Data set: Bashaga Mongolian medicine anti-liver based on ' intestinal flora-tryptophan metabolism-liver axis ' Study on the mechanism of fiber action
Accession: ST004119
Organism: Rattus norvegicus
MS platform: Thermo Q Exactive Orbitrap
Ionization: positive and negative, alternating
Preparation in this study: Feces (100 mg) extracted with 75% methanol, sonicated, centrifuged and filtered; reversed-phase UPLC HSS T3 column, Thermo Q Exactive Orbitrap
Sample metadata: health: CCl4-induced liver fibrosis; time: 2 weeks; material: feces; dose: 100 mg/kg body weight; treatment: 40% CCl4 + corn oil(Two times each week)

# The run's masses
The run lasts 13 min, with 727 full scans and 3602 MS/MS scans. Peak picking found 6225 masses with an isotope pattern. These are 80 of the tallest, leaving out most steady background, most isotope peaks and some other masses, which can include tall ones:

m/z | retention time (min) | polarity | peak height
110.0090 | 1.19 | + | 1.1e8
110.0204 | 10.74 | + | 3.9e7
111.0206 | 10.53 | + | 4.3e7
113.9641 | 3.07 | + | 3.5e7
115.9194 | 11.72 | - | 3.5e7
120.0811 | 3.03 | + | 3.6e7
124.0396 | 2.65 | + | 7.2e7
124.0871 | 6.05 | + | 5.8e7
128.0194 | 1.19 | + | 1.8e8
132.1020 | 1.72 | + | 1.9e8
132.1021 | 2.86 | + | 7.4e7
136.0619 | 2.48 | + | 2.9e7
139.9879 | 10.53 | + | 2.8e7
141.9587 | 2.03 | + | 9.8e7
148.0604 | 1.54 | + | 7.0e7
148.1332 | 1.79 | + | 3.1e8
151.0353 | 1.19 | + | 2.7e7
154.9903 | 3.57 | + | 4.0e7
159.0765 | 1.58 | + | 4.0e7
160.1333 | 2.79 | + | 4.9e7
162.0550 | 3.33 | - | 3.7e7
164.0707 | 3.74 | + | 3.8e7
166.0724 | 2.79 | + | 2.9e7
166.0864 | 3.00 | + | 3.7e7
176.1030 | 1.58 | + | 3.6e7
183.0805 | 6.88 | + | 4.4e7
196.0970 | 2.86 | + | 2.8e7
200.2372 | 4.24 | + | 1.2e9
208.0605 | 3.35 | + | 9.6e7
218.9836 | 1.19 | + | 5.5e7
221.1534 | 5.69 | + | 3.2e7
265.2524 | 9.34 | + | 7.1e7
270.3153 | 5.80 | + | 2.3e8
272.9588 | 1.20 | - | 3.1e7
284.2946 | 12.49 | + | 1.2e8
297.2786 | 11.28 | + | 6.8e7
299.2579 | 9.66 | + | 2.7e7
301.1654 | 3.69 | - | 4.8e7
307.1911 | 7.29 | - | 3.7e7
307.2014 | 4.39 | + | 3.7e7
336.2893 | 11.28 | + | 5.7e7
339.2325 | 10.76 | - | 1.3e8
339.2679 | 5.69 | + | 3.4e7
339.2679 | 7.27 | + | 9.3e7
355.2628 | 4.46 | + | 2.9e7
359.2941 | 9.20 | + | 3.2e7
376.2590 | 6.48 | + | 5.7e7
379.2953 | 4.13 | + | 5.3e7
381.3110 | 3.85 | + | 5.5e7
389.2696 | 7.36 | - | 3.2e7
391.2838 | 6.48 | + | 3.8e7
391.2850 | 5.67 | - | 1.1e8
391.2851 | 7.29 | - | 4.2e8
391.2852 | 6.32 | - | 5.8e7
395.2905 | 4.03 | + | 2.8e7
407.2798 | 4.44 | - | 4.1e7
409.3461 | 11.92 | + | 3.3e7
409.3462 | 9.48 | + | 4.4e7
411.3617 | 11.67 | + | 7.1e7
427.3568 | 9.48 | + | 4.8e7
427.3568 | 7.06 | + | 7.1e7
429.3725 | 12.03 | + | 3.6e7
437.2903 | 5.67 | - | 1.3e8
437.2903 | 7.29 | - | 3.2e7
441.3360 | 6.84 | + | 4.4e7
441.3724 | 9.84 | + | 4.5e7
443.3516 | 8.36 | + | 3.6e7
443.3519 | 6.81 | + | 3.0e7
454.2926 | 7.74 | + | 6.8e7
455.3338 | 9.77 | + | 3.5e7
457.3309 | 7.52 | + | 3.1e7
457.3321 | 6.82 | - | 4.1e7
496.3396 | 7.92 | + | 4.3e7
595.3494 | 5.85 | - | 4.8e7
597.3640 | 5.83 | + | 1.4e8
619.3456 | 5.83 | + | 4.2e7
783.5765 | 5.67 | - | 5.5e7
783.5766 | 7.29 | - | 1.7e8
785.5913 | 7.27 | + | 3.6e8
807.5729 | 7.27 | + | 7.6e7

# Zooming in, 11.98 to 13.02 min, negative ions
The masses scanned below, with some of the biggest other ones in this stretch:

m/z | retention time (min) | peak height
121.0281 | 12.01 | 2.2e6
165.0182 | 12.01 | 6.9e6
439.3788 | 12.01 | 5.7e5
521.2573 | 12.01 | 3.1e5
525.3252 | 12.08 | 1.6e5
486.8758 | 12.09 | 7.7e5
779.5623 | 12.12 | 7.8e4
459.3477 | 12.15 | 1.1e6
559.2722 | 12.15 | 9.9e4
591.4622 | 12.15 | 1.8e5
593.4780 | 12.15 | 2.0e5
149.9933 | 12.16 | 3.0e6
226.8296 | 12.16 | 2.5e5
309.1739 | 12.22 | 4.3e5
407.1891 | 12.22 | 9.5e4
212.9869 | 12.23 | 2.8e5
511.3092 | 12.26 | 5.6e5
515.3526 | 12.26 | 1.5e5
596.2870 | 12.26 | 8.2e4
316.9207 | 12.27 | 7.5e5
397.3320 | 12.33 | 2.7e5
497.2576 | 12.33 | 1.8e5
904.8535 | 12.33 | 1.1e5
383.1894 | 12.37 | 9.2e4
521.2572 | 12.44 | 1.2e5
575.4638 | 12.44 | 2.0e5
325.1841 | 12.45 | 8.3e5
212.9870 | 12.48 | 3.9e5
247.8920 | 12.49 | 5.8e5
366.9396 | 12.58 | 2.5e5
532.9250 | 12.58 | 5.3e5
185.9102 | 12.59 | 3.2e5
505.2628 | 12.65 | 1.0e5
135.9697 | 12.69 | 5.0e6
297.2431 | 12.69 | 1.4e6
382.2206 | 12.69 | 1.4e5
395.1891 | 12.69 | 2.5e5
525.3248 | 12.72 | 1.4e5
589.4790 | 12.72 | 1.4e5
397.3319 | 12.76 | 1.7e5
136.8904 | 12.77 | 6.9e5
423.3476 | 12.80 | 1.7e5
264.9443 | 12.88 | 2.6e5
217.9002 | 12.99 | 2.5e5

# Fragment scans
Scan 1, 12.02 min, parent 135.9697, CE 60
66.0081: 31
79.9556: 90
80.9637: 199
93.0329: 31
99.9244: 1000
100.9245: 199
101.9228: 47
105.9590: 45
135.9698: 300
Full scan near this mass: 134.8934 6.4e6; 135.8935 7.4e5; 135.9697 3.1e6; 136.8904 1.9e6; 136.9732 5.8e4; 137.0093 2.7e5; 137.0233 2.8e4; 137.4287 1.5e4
Likely inorganic or metal-containing ion.

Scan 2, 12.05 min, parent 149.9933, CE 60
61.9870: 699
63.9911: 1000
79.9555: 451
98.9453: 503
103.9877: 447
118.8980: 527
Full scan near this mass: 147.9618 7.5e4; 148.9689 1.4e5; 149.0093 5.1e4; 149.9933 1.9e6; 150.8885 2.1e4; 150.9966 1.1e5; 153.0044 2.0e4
Likely inorganic or metal-containing ion. A better scan would help confirm this.

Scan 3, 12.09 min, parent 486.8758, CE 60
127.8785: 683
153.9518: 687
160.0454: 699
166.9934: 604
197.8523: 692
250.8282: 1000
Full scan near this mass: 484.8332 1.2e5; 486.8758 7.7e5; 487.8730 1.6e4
Likely inorganic or metal-containing ion.

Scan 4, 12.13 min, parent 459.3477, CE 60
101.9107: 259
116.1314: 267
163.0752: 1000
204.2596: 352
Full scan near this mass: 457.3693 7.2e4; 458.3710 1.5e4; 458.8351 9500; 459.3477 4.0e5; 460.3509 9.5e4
Ion formula probably C29H47O4-.

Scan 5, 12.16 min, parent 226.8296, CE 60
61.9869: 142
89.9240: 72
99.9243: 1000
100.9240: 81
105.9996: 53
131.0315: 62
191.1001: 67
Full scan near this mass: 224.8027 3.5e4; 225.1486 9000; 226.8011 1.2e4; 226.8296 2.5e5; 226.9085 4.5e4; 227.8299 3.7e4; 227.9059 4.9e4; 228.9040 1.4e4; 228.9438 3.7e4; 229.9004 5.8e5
Likely inorganic or metal-containing ion.

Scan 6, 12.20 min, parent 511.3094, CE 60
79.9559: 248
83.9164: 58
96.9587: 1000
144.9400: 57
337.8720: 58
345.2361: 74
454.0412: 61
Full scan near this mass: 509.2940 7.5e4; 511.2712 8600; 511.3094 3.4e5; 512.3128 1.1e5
Ion formula probably C28H47O6S-.

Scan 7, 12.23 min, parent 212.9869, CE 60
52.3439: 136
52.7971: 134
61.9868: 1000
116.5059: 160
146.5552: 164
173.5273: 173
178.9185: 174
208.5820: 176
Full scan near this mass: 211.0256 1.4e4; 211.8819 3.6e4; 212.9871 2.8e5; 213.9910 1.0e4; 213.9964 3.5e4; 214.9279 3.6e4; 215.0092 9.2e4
Likely inorganic or metal-containing ion. A better scan would help confirm this.

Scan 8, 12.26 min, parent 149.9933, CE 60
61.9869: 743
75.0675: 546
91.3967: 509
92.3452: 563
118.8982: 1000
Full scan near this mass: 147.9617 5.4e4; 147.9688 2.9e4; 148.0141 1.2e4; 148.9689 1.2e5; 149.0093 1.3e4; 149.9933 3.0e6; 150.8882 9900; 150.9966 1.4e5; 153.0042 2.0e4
Likely inorganic or metal-containing ion.

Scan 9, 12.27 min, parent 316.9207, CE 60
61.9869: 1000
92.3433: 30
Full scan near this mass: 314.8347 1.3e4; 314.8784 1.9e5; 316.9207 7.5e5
Ion formula probably C7H8ClO6P2S-. Much of the strong signal is not assigned to this ion.

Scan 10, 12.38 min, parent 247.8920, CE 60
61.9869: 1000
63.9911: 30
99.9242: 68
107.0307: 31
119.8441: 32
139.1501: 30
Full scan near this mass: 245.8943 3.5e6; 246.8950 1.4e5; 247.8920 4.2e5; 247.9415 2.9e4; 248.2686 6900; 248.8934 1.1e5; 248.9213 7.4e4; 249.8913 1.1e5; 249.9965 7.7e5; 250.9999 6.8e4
Likely inorganic or metal-containing ion.

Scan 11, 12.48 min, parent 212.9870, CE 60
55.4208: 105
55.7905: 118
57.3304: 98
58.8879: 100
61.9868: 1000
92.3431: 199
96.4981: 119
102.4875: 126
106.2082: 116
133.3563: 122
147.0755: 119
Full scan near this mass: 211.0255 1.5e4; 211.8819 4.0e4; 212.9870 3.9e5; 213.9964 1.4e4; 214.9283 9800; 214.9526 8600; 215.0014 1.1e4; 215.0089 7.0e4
Likely inorganic or metal-containing ion. A better scan would help confirm this.

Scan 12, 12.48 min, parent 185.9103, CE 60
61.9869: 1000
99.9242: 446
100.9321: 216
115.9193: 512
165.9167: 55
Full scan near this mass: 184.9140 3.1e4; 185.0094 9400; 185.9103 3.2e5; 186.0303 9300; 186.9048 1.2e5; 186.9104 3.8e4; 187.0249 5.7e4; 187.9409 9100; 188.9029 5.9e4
Likely inorganic or metal-containing ion.

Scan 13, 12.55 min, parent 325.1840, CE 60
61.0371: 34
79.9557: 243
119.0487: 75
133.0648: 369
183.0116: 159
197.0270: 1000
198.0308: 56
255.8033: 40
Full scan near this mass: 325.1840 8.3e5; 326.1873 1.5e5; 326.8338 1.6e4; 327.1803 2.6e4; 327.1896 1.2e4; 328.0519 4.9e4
Ion formula probably C18H29O3S-. A better scan would help confirm this.

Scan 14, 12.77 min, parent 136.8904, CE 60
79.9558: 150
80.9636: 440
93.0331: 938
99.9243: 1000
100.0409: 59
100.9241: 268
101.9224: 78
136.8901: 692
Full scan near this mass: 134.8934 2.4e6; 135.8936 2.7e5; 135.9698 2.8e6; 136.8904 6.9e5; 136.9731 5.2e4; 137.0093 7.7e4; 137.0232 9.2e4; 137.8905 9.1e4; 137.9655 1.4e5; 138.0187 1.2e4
Likely inorganic or metal-containing ion.

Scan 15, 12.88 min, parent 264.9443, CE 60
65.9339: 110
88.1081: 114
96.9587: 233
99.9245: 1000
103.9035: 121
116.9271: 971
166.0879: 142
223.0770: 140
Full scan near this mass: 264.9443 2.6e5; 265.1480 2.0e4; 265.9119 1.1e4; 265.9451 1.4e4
Likely inorganic or metal-containing ion.

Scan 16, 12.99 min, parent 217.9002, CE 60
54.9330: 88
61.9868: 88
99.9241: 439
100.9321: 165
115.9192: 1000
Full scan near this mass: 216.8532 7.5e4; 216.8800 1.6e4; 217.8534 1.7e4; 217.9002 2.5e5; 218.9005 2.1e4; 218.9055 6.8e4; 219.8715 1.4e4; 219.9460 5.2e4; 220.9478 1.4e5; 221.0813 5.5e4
Likely inorganic or metal-containing ion.

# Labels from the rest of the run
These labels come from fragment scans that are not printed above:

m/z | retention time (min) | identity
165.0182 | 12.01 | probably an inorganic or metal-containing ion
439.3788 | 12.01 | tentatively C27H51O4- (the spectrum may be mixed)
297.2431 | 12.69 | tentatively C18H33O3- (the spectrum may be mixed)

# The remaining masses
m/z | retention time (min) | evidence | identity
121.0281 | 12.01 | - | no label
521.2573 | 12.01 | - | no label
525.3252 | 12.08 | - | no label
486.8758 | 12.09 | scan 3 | probably an inorganic or metal-containing ion
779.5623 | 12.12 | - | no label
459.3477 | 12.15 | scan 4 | tentatively C29H47O4-
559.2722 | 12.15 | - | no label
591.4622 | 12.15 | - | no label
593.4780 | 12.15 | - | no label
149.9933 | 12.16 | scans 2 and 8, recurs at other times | probably an inorganic or metal-containing ion (perhaps background, or a peak's tail)
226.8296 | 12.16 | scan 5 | probably an inorganic or metal-containing ion
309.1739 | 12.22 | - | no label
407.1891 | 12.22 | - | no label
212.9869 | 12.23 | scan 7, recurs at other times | probably an inorganic or metal-containing ion (perhaps background, or a peak's tail)
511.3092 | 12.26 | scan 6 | tentatively C28H47O6S-
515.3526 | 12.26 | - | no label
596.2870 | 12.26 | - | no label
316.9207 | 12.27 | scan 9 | tentatively C7H8ClO6P2S- (the spectrum may be mixed)
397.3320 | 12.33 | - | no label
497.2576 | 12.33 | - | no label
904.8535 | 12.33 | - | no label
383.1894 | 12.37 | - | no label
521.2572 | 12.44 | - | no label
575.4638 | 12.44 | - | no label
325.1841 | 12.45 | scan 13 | tentatively C18H29O3S-
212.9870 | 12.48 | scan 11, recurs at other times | probably an inorganic or metal-containing ion (perhaps background, or a peak's tail)
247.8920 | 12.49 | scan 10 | probably an inorganic or metal-containing ion
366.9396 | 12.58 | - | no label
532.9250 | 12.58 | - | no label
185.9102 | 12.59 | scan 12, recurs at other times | probably an inorganic or metal-containing ion (perhaps background, or a peak's tail)
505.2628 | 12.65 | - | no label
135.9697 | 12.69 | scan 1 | probably an inorganic or metal-containing ion
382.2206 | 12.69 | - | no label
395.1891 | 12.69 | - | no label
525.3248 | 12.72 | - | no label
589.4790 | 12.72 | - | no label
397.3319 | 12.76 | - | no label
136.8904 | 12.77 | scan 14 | probably an inorganic or metal-containing ion
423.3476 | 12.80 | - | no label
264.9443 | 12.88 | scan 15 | probably an inorganic or metal-containing ion
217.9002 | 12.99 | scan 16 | probably an inorganic or metal-containing ion